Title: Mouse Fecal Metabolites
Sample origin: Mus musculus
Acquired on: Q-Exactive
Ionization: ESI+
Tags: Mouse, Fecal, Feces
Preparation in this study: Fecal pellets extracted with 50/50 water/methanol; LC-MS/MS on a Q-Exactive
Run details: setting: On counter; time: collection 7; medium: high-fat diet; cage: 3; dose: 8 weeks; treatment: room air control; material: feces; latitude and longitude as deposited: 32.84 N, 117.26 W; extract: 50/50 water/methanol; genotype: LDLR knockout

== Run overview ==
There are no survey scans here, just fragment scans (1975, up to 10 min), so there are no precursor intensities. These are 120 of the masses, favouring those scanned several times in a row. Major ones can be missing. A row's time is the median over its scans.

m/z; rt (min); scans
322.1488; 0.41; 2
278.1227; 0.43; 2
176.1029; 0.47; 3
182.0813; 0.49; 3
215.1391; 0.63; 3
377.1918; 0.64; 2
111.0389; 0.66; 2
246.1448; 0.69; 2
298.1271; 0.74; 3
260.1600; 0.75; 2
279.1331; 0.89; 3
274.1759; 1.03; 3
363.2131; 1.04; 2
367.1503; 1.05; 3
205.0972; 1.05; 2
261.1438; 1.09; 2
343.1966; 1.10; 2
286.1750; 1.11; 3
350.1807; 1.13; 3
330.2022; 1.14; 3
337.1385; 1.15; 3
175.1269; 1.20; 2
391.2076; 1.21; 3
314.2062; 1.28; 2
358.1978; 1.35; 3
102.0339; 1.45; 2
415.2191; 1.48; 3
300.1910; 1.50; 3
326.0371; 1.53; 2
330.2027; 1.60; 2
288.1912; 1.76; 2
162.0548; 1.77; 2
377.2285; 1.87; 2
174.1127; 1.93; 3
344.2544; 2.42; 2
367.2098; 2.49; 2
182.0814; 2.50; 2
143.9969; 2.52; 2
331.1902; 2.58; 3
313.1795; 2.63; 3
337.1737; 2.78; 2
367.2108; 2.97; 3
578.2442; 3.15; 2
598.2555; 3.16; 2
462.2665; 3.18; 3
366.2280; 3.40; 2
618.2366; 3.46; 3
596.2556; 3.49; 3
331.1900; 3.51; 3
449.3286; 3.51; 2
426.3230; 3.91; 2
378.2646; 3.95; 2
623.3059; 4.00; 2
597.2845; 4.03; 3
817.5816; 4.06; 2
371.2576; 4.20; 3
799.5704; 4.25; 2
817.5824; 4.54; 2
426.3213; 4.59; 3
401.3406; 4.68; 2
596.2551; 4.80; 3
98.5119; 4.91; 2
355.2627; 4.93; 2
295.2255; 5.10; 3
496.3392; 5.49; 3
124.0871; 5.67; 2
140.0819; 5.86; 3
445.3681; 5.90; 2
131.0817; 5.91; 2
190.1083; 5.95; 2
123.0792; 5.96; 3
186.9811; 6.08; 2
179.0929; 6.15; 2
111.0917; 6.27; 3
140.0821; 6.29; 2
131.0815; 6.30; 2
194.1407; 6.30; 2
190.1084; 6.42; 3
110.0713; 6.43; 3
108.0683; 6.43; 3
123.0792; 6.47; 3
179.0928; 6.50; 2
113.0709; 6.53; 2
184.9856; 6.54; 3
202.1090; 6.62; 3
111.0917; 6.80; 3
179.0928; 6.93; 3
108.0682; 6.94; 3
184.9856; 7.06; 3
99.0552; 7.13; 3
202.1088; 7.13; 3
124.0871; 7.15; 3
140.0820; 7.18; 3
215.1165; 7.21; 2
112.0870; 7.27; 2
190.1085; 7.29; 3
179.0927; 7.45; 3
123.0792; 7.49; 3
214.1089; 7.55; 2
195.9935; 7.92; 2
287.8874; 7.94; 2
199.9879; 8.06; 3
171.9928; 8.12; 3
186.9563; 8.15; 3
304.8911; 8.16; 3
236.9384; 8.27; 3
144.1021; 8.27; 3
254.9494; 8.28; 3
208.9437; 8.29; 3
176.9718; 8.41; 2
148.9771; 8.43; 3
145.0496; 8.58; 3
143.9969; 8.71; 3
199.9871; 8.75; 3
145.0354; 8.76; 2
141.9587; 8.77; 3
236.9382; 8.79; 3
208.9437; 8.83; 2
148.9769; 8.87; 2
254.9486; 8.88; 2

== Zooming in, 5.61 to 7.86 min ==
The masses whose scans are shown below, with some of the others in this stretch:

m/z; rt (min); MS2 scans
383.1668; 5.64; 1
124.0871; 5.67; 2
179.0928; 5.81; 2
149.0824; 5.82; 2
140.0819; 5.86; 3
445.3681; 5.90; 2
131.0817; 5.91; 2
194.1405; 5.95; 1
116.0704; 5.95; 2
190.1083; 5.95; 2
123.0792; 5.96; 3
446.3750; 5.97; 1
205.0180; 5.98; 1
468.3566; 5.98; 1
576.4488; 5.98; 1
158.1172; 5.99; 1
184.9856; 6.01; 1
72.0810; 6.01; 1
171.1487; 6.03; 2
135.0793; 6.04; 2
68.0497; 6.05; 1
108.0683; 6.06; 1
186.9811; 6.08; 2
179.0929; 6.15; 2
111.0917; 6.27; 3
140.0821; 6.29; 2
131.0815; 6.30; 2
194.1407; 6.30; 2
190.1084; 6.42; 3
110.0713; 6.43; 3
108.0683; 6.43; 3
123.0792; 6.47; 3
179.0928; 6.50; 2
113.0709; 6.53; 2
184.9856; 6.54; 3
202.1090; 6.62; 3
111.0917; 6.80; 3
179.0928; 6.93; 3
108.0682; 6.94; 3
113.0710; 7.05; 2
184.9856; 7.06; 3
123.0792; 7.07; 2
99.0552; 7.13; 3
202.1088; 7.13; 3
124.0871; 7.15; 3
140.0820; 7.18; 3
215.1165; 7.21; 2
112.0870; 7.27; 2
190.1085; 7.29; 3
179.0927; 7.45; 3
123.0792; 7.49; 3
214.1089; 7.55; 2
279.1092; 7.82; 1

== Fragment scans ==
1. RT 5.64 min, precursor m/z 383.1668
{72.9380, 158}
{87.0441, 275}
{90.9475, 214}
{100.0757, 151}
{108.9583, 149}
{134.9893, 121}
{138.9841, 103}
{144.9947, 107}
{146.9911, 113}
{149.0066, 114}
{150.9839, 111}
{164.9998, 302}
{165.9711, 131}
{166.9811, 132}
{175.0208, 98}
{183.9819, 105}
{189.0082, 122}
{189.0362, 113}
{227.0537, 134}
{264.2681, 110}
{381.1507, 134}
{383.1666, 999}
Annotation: Likely iron adduct ion: FeC14H35N2O4S+. (p = 0.77)

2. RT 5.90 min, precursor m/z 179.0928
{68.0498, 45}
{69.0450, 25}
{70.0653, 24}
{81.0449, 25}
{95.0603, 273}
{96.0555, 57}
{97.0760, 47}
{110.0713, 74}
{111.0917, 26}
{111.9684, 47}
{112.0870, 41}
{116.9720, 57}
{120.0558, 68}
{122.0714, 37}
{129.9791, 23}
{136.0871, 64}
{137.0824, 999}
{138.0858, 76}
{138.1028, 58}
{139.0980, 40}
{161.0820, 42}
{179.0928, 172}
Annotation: Ion C8H11N4O+, likely [M+H]+ of C8H10N4O; structure open. (p = 0.85).
Peaks:
179.0928: C8H11N4O+ (precursor)
161.0820: C8H9N4+ (H2O lost)
137.0824: C6H9N4+ (C2H2O lost)
136.0871: C7H10N3+ (HNCO lost)
120.0558: C6H6N3+ (C2H5NO lost)
112.0870: C5H10N3+ (C3HNO lost)
110.0713: C5H8N3+ (C3H3NO lost)
97.0760: C5H9N2+ (C3H2N2O lost)
96.0555: C4H6N3+ (C4H5NO lost)
95.0603: C5H7N2+ (C3H4N2O lost)
68.0498: C4H6N+ (C4H5N3O lost)

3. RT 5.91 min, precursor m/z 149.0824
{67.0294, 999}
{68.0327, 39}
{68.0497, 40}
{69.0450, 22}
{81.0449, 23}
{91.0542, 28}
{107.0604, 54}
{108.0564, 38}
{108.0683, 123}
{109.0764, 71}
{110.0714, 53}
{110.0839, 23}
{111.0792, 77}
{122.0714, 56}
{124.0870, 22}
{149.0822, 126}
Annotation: Ion C7H9N4+, likely [M+H]+ of C7H8N4; structure open. (p = 0.80).
Peaks:
149.0822: C7H9N4+ (precursor)
122.0714: C6H8N3+ (HCN lost)
110.0714: C5H8N3+ (C2HN lost)
109.0764: C6H9N2+ (CN2 lost)
107.0604: C6H7N2+ (CH2N2 lost)
68.0497: C4H6N+ (C3H3N3 lost)
67.0294: C3H3N2+ (C4H6N2 lost)
Candidates for C7H8N4 [M+H]+, with the chance of each:
(2,6-dimethylpyrimidin-4-yl)cyanamide, Cc1cc(NC#N)nc(C)n1 (22%)
(4,6-Dimethylpyrimidin-2-yl)cyanamide, Cc1cc(C)nc(NC#N)n1 (14%)
5,7-dimethyl-[1,2,4]triazolo[1,5-a]pyrimidine, Cc1cc(C)n2ncnc2n1 (10%)
not listed (54%)

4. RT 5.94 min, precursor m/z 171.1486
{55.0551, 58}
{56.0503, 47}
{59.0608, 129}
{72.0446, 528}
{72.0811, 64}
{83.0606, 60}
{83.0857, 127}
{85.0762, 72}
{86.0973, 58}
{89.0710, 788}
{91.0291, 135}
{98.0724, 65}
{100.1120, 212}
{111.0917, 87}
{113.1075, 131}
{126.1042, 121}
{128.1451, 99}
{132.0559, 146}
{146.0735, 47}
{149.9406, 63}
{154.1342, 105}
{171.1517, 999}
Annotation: Small ions: 113.1075 C6H13N2+, 111.0917 C6H11N2+, 100.1120 C6H14N+, 89.0710 C3H9N2O+, 86.0973 C5H12N+, 85.0762 C4H9N2+, 83.0857 C6H11+, 83.0606 C4H7N2+, 72.0811 C4H10N+, 72.0446 C3H6NO+, 59.0608 C2H7N2+, 56.0503 C3H6N+, 55.0551 C4H7+. Ranked ion formulas (unconfirmed): C9H19N2O+ 0.46.

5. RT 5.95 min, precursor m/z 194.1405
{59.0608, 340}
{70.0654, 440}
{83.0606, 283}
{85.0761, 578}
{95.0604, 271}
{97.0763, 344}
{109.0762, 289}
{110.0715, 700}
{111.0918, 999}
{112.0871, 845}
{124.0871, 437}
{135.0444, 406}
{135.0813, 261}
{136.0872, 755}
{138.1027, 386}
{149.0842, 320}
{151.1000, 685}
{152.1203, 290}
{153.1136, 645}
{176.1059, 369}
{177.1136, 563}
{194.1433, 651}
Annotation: Neutral losses: NH3 to 177.1136. Small ions: 135.0813 C9H11O+, 111.0918 C6H11N2+, 109.0762 C6H9N2+, 97.0763 C5H9N2+, 95.0604 C5H7N2+, 85.0761 C4H9N2+, 83.0606 C4H7N2+, 59.0608 C2H7N2+. Ranked ion formulas (unconfirmed): C9H16N5+ 0.10.

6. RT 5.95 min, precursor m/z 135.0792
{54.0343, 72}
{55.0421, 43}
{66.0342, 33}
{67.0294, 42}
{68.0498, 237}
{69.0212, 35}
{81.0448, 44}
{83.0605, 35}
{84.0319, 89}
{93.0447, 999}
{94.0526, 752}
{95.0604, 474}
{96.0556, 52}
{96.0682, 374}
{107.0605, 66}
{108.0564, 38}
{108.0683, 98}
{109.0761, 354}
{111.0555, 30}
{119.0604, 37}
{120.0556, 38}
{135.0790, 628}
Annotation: Small ions: 95.0604 C5H7N2+, 68.0498 C4H6N+.

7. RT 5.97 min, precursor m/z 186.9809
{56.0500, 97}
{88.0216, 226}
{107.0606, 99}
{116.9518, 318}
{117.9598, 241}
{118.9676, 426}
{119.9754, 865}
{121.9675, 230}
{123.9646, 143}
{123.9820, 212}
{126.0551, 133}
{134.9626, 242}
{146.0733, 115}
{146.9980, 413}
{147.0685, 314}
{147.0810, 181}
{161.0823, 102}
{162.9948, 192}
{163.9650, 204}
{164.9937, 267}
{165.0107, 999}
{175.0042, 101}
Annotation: No confident match or formula.

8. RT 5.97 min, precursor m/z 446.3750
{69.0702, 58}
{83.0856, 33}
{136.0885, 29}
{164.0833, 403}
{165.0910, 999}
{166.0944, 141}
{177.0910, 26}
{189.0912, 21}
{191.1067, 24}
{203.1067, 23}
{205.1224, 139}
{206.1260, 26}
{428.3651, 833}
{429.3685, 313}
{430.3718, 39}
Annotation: Neutral losses: H2O to 428.3651. Ranked ion formulas (unconfirmed): C27H48N3O2+ 0.79. The first would be C27H47N3O2 as [M+H]+. Assuming C27H48N3O2+: peaks explained: 428.3651 C27H46N3O+, 205.1224 C13H17O2+, 165.0910 C10H13O2+, 69.0702 C5H9+.

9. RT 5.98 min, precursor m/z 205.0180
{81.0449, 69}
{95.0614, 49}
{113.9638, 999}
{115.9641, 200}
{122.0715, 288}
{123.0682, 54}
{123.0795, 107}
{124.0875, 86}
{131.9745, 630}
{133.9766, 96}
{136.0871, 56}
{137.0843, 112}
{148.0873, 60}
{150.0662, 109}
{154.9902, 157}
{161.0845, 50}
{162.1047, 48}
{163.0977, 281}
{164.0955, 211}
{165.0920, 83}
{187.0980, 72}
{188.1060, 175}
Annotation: Likely iron adduct ion: FeC7H9N4+. This scan alone may not settle the call. (p = 0.70)

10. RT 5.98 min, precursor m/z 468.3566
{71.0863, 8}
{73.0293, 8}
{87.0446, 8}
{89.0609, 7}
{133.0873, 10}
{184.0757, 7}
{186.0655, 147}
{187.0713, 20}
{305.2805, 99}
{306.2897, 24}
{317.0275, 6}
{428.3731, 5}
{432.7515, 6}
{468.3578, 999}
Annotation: Small ions: 87.0446 C4H7O2+, 73.0293 C3H5O2+, 71.0863 C5H11+.

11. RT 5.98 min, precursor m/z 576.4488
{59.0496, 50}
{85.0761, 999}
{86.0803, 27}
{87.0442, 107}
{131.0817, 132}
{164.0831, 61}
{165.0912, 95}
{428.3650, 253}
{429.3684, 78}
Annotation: Small ions: 87.0442 C4H7O2+, 85.0761 C4H9N2+.

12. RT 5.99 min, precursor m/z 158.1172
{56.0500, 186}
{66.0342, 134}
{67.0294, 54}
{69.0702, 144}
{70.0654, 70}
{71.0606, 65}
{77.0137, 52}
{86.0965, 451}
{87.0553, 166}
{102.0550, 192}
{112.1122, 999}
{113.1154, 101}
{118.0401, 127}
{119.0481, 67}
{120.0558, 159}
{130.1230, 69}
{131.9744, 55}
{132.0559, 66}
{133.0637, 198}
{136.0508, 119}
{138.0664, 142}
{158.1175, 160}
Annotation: Ion C8H16NO2+, likely [M+H]+ of C8H15NO2; structure open. (p = 0.85).
Peaks:
158.1175: C8H16NO2+ (precursor)
130.1230: C7H16NO+ (CO lost)
112.1122: C7H14N+ (CH2O2 lost)
102.0550: C4H8NO2+ (C4H8 lost)
86.0965: C5H12N+ (C3H4O2 lost)
70.0654: C4H8N+ (C4H8O2 lost)
69.0702: C5H9+ (C3H7NO2 lost)
66.0342: C4H4N+
56.0500: C3H6N+ (C5H10O2 lost)
Candidates for C8H15NO2 [M+H]+, with the chance of each:
2-methyl-4-(2-methylpropyl)-1,3-oxazolidin-5-one, CC(C)CC1NC(C)OC1=O (19%)
not listed (81%)

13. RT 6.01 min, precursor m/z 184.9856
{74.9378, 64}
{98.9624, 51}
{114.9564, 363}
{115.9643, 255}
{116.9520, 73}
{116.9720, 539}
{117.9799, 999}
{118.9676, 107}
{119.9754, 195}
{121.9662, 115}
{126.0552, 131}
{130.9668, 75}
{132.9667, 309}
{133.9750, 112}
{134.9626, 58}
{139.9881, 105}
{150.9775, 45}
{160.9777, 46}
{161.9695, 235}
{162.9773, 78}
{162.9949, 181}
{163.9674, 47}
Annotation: Reads as inorganic or metal-containing ion. (p = 0.80)

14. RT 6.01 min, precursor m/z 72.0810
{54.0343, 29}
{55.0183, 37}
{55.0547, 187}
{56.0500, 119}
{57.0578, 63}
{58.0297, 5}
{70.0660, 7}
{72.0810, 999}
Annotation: Ion C4H10N+, likely [M+H]+ of C4H9N; structure open. (p = 0.91).
Peaks:
72.0810: C4H10N+ (precursor)
56.0500: C3H6N+ (CH4 lost)
55.0547: C4H7+ (NH3 lost)
Candidates for C4H9N [M+H]+, with the chance of each:
Pyrrolidine, C1CCNC1 (26%)
3-Buten-1-amine, C=CCCN (8%)
cyclopropyl(methanidyl)azanium, [CH2-][NH2+]C1CC1 (3%)
not listed (63%)

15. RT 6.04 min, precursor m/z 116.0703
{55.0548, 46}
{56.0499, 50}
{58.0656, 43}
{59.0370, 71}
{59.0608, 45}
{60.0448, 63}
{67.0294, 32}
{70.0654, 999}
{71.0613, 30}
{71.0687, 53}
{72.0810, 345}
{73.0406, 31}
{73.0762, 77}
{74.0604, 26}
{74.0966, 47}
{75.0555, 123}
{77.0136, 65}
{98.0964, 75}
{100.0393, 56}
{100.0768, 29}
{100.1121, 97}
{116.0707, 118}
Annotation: Likely Proline, O=C(O)C1CCCN1 (C5H9NO2, [M+H]+). (p = 0.71). Likely class: Carboxylic acids and derivatives.
Peaks:
116.0707: C5H10NO2+ (precursor)
100.0393: C4H6NO2+ (CH4 lost)
72.0810: C4H10N+ (CO2 lost)
70.0654: C4H8N+ pyrrolinium (proline/pyrrolidine immonium)
60.0448: C2H6NO+ (C3H4O lost)
58.0656: C3H8N+ (C2H2O2 lost)
56.0499: C3H6N+ (C2H4O2 lost)
55.0548: C4H7+ (CH3NO2 lost)
Candidates for C5H9NO2 [M+H]+, with the chance of each:
Proline, O=C(O)C1CCCN1 (71%)
2-(prop-1-enylamino)acetic acid, CC=CNCC(=O)O (5%)
not listed (24%)

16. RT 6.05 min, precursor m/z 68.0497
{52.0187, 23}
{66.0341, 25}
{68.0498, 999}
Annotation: Ion C4H6N+, likely [M+H]+ of C4H5N; structure open.

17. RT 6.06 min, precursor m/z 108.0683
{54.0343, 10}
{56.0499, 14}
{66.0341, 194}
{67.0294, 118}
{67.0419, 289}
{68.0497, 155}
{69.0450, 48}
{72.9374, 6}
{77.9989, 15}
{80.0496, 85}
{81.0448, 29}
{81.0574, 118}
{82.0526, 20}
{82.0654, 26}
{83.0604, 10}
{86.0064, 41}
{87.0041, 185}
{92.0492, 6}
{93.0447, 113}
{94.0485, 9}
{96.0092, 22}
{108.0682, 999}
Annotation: Neutral losses: HCN to 81.0574. Small ions: 81.0448 C4H5N2+, 80.0496 C5H6N+, 69.0450 C3H5N2+, 68.0497 C4H6N+, 67.0294 C3H3N2+, 66.0341 C4H4N+.

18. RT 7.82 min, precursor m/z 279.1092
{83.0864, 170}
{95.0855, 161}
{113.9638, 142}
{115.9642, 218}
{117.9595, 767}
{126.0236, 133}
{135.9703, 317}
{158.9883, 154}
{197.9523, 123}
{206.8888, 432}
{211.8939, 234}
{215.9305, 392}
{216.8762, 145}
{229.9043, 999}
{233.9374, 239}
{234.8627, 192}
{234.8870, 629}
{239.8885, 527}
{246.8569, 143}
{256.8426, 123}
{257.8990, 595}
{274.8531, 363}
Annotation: Small ions: 95.0855 C7H11+, 83.0864 C6H11+.

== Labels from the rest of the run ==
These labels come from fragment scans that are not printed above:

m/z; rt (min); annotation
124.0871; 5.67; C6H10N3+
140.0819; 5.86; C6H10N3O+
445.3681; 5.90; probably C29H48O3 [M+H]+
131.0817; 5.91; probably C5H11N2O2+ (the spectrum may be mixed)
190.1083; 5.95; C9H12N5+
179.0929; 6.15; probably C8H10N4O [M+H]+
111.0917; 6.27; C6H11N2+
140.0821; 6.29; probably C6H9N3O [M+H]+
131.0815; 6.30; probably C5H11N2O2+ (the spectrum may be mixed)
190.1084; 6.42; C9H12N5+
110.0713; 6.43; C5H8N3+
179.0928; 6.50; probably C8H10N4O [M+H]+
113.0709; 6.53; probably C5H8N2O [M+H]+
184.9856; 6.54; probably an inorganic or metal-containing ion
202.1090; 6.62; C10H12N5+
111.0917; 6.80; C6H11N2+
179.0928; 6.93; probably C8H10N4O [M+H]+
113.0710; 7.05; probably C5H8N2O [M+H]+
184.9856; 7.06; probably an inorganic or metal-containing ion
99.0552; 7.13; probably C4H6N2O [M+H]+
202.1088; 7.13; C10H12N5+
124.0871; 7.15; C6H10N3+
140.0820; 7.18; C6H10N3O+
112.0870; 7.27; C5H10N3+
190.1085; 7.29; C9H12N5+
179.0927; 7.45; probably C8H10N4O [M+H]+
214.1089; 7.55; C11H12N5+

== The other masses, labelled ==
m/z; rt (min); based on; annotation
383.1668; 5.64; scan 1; probably an iron adduct ion
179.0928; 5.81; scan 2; probably C8H10N4O [M+H]+
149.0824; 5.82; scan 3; probably C7H8N4 [M+H]+
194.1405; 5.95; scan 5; unknown
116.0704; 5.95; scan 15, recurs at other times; likely Proline, C5H9NO2 [M+H]+ (perhaps background, or a peak's tail)
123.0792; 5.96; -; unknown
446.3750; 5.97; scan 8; unknown
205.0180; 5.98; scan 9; probably an iron adduct ion
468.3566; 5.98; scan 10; unknown
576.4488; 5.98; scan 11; unknown
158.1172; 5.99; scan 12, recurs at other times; probably C8H15NO2 [M+H]+ (perhaps background, or a peak's tail)
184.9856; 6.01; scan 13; probably an inorganic or metal-containing ion
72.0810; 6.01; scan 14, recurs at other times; probably C4H9N [M+H]+ (perhaps background, or a peak's tail)
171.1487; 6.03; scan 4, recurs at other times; unknown (perhaps background, or a peak's tail)
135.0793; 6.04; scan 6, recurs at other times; unknown (perhaps background, or a peak's tail)
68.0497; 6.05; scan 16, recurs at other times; probably C4H5N [M+H]+ (perhaps background, or a peak's tail)
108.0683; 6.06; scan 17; unknown
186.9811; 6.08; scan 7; unknown
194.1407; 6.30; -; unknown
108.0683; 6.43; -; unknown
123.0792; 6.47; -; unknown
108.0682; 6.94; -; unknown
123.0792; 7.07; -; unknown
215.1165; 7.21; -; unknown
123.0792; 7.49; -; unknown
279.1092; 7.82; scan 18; unknown